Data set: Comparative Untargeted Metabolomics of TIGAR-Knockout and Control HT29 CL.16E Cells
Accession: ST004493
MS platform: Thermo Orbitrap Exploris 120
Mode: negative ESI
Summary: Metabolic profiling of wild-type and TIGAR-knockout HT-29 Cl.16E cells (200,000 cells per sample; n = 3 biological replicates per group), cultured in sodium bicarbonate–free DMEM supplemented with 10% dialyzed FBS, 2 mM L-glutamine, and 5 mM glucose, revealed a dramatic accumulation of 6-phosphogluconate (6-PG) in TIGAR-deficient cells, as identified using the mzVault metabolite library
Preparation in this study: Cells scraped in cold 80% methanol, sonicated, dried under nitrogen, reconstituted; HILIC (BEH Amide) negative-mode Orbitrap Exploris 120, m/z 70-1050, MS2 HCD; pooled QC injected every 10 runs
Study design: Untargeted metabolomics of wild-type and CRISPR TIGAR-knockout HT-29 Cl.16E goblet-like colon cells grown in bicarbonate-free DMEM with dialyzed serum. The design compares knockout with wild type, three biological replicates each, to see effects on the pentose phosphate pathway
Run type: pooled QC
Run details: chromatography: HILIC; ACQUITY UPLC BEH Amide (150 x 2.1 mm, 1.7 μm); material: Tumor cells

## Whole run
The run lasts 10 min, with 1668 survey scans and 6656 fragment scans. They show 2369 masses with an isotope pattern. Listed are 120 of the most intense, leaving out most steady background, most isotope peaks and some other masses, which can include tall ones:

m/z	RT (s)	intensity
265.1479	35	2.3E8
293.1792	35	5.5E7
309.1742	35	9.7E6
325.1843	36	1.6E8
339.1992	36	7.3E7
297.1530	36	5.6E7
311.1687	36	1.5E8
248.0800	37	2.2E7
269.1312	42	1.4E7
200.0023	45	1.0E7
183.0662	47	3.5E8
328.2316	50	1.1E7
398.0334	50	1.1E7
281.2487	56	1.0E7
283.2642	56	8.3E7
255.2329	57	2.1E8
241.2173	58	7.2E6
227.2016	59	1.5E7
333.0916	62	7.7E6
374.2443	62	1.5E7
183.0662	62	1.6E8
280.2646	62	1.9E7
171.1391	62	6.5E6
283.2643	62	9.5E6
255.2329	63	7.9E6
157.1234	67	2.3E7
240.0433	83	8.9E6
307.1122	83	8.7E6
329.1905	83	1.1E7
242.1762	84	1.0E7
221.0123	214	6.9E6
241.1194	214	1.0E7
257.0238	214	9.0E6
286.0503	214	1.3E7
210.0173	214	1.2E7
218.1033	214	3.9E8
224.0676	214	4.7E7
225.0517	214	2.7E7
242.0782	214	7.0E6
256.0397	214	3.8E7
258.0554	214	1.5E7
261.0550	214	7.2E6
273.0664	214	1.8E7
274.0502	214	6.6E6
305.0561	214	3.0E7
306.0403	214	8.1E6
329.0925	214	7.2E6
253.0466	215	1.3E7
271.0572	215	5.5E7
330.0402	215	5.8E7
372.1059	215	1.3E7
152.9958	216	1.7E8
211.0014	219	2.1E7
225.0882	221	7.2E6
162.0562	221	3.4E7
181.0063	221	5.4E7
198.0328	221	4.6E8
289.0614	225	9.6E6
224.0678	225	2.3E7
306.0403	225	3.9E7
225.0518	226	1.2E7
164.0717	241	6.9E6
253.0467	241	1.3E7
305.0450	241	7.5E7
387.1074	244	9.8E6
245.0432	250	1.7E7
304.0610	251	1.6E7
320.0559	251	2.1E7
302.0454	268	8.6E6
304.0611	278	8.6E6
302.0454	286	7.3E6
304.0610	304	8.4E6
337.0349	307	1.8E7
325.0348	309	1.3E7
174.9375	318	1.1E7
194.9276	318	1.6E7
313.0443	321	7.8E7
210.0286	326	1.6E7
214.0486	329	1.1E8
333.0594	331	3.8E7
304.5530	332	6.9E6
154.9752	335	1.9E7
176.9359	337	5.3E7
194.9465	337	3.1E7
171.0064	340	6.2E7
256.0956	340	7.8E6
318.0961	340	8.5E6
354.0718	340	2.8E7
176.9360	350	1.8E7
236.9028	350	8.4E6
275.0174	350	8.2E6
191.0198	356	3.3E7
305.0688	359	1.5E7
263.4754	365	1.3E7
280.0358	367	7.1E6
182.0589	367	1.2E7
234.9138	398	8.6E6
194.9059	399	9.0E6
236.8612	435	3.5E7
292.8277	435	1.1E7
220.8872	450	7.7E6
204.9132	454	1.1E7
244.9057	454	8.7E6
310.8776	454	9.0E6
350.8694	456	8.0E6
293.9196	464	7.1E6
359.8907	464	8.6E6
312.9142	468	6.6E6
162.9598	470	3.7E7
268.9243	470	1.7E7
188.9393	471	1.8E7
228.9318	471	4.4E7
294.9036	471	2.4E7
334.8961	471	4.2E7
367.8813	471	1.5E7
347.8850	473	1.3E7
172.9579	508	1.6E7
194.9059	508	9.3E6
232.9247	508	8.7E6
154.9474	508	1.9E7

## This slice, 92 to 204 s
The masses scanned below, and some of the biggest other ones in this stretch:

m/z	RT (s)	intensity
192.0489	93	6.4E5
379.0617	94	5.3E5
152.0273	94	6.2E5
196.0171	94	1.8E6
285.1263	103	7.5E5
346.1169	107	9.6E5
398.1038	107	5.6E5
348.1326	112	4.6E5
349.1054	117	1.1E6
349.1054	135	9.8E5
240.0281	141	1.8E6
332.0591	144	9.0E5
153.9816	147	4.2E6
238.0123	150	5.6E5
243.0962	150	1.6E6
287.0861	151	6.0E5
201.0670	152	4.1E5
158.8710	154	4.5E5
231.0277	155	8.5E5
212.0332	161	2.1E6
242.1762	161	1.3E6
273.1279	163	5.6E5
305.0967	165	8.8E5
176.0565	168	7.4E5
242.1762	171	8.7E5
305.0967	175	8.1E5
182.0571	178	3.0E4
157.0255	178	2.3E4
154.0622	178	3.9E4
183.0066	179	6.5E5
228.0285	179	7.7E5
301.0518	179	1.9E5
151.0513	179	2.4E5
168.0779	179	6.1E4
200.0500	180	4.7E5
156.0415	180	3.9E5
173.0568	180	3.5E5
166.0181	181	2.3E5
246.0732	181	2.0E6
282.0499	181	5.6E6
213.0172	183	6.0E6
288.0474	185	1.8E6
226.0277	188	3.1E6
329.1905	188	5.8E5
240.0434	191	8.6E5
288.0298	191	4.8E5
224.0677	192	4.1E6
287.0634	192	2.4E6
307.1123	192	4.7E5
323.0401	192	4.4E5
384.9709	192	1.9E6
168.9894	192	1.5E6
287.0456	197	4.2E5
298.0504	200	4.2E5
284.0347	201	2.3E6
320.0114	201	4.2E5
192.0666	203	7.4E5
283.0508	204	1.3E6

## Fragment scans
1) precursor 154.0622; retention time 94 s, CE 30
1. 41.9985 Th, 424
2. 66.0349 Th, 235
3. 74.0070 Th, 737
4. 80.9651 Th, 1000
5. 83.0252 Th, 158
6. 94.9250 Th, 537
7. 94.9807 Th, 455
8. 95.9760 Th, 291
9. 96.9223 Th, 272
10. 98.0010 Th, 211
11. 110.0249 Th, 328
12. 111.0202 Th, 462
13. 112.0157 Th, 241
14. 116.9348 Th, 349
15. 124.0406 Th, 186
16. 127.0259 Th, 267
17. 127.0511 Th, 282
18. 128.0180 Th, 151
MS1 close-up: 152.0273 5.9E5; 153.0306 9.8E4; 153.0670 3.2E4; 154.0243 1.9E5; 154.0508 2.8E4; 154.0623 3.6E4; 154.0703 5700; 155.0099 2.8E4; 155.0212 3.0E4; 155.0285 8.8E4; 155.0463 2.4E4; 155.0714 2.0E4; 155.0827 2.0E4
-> The ion is C6H8N3O2-. The spectrum may be mixed.

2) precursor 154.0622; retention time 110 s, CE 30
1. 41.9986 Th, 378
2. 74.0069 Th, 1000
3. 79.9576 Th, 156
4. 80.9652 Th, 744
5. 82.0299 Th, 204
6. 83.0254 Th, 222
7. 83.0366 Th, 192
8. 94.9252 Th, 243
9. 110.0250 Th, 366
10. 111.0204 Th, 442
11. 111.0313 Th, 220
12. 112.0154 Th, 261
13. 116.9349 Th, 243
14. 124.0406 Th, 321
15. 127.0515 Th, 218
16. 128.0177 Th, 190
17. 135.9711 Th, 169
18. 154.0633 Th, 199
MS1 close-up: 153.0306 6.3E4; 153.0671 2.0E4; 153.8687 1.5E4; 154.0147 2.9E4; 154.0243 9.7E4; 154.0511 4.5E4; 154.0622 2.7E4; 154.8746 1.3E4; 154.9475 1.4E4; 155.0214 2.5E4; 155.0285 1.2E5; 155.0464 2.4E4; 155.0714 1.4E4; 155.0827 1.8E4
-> The ion is C6H8N3O2-. The spectrum may be mixed.

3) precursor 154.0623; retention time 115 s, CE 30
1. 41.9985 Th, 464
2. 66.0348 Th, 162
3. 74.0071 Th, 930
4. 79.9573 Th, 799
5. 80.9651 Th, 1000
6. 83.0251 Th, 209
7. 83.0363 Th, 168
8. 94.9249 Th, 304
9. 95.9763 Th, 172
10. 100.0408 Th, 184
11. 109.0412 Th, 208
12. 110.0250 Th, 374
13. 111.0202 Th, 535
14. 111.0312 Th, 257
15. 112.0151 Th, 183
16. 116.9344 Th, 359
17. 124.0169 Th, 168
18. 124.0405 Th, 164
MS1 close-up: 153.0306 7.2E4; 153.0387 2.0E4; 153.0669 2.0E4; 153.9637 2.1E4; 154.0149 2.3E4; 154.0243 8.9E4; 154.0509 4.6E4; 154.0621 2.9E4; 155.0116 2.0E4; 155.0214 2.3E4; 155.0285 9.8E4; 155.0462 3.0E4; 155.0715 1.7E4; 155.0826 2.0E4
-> The ion is C6H8N3O2-. The spectrum may be mixed.

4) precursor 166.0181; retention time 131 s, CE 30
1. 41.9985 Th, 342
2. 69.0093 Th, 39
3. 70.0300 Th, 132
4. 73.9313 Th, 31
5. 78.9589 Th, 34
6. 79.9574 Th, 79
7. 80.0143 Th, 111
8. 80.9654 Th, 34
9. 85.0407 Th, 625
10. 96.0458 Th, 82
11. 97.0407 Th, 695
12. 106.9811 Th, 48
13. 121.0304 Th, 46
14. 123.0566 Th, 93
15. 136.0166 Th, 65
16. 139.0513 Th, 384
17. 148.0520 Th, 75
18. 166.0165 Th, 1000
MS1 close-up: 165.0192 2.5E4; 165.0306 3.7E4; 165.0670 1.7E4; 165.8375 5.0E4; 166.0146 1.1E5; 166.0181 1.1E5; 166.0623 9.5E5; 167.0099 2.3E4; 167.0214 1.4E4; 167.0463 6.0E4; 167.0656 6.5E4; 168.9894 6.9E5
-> Tentative composition C4H8NO4S-. The spectrum may be mixed.

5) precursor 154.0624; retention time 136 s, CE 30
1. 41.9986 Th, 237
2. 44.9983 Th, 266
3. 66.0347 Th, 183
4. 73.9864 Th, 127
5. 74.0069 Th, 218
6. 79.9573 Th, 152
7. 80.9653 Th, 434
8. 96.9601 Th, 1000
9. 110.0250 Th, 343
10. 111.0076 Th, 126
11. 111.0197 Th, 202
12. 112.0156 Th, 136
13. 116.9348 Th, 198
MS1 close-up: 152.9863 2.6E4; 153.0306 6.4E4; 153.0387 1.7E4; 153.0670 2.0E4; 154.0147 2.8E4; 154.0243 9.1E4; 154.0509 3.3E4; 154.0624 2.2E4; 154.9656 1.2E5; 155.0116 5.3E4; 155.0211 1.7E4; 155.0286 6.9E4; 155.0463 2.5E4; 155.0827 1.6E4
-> Tentative composition C6H8N3O2-. Much of the strong signal is not assigned to this ion. The spectrum may be mixed.

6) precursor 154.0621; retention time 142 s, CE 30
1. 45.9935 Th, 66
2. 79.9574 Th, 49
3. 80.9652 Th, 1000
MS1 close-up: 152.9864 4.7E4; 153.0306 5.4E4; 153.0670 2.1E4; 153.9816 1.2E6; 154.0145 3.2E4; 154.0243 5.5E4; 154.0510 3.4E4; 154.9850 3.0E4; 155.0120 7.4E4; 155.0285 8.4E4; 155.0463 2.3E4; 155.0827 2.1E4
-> Tentative composition C6H8N3O2-. This scan alone may not settle the call. Much of the strong signal is not assigned to this ion. The spectrum may be mixed.

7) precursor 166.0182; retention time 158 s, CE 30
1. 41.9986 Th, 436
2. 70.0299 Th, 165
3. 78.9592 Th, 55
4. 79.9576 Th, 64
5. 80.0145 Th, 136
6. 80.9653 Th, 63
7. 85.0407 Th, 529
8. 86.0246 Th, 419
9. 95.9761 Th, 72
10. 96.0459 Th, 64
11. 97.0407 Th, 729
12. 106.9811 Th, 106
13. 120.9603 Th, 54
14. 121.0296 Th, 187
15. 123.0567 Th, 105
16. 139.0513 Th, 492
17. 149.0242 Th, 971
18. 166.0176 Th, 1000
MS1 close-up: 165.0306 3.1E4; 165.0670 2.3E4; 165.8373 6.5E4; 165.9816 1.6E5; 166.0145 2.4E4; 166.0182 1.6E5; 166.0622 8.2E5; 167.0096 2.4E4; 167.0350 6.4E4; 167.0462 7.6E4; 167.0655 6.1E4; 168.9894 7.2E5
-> Tentative composition C4H8NO4S-. Much of the strong signal is not assigned to this ion. The spectrum may be mixed.

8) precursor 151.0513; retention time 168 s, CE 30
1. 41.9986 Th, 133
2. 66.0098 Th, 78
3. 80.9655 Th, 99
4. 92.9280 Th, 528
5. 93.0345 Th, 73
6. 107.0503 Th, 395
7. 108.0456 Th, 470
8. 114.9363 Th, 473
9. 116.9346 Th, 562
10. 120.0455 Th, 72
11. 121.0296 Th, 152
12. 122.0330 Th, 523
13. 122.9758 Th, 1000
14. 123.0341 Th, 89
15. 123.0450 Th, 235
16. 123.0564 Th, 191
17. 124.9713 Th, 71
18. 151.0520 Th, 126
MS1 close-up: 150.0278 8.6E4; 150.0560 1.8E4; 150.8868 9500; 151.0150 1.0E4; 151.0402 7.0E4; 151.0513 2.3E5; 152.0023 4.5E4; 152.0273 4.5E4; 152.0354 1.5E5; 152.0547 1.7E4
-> Ion C7H7N2O2-, likely [M-H]- of C7H8N2O2; structure open.

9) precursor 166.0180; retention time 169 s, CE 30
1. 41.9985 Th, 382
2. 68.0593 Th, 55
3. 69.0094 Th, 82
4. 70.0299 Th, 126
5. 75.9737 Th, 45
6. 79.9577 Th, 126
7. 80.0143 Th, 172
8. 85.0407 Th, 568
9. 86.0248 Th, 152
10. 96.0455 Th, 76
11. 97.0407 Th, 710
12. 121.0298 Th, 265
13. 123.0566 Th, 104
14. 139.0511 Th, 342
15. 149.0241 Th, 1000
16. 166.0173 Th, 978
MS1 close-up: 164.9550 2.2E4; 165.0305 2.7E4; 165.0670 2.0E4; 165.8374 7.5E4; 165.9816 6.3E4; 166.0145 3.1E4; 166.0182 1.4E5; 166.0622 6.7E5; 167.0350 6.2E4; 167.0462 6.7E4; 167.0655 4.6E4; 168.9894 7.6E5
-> Tentative composition C4H8NO4S-. Much of the strong signal is not assigned to this ion. The spectrum may be mixed.

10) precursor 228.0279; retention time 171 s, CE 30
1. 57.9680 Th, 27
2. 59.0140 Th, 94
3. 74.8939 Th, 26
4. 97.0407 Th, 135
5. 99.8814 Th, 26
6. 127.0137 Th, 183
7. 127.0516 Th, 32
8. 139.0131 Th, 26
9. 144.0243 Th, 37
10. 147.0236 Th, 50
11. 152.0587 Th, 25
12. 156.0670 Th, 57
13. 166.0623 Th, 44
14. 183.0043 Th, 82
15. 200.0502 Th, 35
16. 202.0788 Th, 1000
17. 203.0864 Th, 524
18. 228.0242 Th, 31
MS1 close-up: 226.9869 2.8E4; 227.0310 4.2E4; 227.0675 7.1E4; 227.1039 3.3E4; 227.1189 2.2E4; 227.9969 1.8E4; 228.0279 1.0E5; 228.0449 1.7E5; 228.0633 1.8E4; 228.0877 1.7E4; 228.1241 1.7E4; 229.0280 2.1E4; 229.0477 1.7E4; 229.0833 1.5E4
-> Fragments with one fitting formula: 97.0407 C4H5N2O-, 59.0140 C2H3O2-. The spectrum may be mixed.

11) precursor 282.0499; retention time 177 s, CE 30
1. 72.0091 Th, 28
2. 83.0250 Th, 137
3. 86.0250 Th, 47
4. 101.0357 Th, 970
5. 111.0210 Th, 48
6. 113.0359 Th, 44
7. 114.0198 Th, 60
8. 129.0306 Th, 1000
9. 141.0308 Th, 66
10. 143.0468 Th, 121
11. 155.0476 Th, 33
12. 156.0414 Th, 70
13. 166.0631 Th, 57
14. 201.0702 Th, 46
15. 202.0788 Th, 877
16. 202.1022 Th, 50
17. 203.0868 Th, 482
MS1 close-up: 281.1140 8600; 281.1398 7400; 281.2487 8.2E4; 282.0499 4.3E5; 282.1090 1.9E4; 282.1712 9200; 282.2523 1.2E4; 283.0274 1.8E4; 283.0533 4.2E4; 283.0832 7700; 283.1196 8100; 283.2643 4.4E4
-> Fragments with one fitting formula: 141.0308 C5H5N2O3-, 114.0198 C4H4NO3-, 101.0357 C3H5N2O2-, 83.0250 C3H3N2O-.

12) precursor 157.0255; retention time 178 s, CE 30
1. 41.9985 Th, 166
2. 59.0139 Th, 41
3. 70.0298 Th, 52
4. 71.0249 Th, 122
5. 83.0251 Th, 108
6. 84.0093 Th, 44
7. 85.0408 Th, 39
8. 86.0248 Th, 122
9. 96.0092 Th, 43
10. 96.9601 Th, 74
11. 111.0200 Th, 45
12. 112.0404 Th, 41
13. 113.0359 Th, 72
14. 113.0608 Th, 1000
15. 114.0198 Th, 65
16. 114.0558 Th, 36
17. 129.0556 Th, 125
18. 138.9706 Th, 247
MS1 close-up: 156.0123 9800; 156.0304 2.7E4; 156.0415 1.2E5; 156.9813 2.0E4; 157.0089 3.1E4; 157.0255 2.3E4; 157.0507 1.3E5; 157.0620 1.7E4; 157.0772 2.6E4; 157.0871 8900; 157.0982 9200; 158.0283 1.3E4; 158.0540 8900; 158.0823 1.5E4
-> Fragments with one fitting formula: 114.0198 C4H4NO3-, 113.0359 C4H5N2O2-, 86.0248 C3H4NO2-, 83.0251 C3H3N2O-, 71.0249 C2H3N2O-. The spectrum may be mixed.

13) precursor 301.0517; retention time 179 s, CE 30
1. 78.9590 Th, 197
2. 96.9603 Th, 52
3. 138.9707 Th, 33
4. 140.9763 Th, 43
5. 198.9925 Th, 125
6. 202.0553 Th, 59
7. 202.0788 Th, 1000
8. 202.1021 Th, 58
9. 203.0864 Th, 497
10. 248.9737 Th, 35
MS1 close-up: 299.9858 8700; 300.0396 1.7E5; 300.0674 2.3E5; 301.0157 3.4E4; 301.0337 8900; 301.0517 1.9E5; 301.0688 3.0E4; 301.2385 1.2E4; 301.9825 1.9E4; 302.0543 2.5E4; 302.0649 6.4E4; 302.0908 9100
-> Formula candidates: C12H15ClN2O3P-, score 0.09.

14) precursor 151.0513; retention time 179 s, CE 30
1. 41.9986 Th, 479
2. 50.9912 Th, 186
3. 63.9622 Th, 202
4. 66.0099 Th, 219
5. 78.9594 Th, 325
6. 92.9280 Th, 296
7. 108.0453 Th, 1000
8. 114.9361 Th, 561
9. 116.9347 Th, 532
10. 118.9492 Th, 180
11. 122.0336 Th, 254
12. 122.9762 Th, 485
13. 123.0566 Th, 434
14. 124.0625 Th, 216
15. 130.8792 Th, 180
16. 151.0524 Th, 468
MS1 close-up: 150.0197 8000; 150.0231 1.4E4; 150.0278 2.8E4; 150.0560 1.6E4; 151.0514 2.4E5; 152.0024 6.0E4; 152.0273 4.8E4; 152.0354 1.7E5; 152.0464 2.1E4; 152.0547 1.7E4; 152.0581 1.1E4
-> Ion C7H7N2O2-, likely [M-H]- of C7H8N2O2; structure open.

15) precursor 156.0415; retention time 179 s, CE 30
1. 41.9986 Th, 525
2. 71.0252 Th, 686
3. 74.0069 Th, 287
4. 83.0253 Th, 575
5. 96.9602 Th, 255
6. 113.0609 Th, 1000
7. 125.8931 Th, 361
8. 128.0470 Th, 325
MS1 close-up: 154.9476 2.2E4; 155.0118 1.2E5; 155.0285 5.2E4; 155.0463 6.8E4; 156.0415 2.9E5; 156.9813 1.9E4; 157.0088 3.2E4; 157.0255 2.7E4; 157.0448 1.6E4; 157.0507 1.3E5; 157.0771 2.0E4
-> Tentative composition C5H6N3O3-.

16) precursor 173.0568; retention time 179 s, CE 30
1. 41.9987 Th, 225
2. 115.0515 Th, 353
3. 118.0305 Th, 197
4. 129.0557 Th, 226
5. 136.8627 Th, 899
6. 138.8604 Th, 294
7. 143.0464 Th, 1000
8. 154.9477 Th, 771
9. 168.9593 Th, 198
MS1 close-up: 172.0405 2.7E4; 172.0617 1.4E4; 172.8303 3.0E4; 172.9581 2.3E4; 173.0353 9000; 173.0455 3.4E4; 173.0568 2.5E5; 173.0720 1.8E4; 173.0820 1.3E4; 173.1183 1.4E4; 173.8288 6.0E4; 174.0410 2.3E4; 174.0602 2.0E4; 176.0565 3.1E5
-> Assigned ions: 143.0464 C5H7N2O3-, 115.0515 C4H7N2O2-. Tentative composition C6H9N2O4-.

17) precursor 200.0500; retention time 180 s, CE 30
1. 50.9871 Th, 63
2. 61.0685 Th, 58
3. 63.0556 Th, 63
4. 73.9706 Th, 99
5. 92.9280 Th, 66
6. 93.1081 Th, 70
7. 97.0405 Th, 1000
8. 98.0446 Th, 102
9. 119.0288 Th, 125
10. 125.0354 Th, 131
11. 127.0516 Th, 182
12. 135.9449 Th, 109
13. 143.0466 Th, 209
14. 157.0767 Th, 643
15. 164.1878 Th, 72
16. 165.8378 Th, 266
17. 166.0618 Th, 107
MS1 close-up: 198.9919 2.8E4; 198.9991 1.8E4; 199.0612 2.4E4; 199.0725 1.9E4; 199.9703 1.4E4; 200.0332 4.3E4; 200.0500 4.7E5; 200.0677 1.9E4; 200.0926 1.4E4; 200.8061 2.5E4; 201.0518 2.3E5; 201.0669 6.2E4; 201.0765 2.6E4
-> Mass differences fit H2S to 166.0618. Fragments with one fitting formula: 166.0618 C7H8N3O2-, 127.0516 C5H7N2O2-, 125.0354 C5H5N2O2-, 97.0405 C4H5N2O-.

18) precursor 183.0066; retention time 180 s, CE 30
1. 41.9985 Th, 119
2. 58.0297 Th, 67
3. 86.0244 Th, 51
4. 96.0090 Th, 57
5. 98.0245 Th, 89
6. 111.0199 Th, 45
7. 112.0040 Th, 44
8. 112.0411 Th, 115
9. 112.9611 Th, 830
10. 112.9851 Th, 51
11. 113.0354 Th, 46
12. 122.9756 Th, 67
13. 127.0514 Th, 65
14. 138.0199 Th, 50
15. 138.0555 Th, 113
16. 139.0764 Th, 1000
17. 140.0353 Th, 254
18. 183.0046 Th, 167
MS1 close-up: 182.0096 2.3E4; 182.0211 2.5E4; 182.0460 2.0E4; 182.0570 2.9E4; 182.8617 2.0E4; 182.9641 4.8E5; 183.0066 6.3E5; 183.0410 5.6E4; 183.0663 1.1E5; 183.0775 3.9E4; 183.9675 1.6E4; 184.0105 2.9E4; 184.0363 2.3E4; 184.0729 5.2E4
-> Fragments with one fitting formula: 96.0090 C4H2NO2-, 86.0244 C3H4NO2-, 58.0297 C2H4NO-. The spectrum may be mixed.

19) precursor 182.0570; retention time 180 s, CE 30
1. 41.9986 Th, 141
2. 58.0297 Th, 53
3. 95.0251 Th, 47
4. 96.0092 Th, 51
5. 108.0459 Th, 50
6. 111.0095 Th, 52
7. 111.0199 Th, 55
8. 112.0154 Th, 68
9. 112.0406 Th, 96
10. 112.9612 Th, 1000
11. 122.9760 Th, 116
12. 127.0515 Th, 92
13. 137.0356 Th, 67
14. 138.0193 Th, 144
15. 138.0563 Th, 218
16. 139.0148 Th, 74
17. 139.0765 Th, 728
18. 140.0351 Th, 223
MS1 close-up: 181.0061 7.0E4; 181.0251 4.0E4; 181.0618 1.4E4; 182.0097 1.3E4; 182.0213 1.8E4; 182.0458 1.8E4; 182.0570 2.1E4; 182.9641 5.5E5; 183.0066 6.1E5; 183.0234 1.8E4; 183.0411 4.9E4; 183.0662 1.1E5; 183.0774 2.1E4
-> Tentative composition C7H8N3O3-. Another ion of the same compound would help confirm this. Much of the strong signal is not assigned to this ion. The spectrum may be mixed.

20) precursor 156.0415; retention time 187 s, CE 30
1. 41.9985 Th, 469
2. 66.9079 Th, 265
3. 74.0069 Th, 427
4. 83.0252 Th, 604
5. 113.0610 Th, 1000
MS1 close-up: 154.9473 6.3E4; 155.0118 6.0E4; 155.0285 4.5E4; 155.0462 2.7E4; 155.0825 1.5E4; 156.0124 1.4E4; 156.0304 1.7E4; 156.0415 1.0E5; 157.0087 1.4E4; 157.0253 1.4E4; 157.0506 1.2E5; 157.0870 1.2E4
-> Assigned ions: 83.0252 C3H3N2O-, 41.9985 CNO-. Tentative composition C5H6N3O3-. Much of the strong signal is not assigned to this ion.

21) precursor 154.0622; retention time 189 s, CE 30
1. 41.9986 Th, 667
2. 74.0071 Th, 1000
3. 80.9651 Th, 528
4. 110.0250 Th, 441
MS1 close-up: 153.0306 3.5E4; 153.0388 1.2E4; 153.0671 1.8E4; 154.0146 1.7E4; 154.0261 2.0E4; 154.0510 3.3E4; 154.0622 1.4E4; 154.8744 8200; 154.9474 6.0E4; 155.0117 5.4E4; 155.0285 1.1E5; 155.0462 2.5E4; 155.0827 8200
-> Tentative composition C6H8N3O2-. Much of the strong signal is not assigned to this ion. The spectrum may be mixed.

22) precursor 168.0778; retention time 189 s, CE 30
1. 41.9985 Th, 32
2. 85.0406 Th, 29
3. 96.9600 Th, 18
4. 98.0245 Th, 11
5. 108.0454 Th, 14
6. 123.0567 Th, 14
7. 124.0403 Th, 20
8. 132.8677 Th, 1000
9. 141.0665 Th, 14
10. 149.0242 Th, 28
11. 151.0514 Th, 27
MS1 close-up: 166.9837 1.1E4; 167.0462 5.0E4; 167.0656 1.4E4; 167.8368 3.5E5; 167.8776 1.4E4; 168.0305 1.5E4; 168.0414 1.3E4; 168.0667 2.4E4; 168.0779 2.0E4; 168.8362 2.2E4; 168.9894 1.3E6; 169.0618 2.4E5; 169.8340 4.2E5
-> Ion C7H10N3O2-, likely [M-H]- of C7H11N3O2; structure open. Much of the strong signal is not assigned to this ion. The spectrum may be mixed.

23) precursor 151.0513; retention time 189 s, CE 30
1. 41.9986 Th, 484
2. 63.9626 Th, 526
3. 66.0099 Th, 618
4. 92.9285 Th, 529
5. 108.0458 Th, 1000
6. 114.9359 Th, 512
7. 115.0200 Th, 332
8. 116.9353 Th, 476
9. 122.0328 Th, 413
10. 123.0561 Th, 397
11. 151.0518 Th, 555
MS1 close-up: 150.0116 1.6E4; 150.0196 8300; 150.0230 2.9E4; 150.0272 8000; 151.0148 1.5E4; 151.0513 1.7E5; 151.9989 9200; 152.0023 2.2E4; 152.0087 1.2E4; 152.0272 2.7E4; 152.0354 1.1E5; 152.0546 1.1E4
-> Fragments: 123.0561 C6H7N2O-, 108.0458 C6H6NO-, 41.9986 CNO-. Ion C7H7N2O2-, likely [M-H]- of C7H8N2O2; structure open.

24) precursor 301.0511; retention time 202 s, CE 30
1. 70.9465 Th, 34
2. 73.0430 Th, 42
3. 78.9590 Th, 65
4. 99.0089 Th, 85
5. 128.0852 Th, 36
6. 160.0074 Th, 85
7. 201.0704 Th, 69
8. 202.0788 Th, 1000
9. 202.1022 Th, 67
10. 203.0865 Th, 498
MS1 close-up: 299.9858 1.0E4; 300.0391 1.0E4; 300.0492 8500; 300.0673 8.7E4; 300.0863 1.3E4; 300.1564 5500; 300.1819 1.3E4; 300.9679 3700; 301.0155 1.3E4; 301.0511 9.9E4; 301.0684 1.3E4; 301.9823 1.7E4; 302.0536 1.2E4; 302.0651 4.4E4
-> Formula candidates: C11H11ClFN4O3-, score 0.13. Fragments with one fitting formula: 99.0089 C4H3O3-.

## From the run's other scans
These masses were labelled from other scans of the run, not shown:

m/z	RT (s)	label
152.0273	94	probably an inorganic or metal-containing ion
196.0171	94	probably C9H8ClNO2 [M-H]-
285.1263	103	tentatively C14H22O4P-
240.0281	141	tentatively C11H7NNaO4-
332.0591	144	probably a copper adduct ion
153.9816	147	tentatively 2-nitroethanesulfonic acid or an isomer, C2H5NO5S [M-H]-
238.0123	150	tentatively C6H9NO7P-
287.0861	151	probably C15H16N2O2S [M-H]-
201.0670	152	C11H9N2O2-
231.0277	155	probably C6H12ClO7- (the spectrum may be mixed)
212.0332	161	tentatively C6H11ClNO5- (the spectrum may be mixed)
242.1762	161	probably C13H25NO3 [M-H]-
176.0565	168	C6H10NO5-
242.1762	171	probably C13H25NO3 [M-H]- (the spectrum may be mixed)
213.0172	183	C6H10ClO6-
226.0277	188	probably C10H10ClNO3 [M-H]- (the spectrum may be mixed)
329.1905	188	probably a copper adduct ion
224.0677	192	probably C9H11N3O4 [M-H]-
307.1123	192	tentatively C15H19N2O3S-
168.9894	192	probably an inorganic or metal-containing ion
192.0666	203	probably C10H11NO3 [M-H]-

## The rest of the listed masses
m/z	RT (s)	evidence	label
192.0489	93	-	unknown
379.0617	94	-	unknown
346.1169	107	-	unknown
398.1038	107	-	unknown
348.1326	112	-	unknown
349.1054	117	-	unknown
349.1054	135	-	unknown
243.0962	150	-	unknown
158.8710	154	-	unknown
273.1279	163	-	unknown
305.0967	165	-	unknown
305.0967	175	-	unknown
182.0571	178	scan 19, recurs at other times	tentatively C7H8N3O3- (the spectrum may be mixed) (perhaps background, or a peak's tail)
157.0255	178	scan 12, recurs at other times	unknown (perhaps background, or a peak's tail)
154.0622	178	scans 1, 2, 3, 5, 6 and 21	probably C6H8N3O2- (the spectrum may be mixed)
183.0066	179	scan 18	unknown
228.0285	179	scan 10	unknown
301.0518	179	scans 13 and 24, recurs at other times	unknown (perhaps background, or a peak's tail)
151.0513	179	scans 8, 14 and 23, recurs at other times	probably C7H8N2O2 [M-H]- (perhaps background, or a peak's tail)
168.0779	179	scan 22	probably C7H11N3O2 [M-H]- (the spectrum may be mixed)
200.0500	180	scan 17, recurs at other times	unknown (perhaps background, or a peak's tail)
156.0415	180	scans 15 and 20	tentatively C5H6N3O3-
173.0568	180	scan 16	tentatively C6H9N2O4-
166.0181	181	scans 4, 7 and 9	tentatively C4H8NO4S- (the spectrum may be mixed)
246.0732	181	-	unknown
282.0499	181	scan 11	unknown
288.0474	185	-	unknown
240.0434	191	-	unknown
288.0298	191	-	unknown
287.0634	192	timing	probably [M+NO3]- of the molecule that gives 224.0677 (C9H11N3O4)
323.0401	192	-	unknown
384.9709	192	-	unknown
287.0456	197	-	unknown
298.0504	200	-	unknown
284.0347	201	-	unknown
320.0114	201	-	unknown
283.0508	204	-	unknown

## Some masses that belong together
- At 192 s, 2 masses probably come from one molecule, C9H11N3O4: 224.0677 [M-H]- and 287.0634 [M+NO3]-.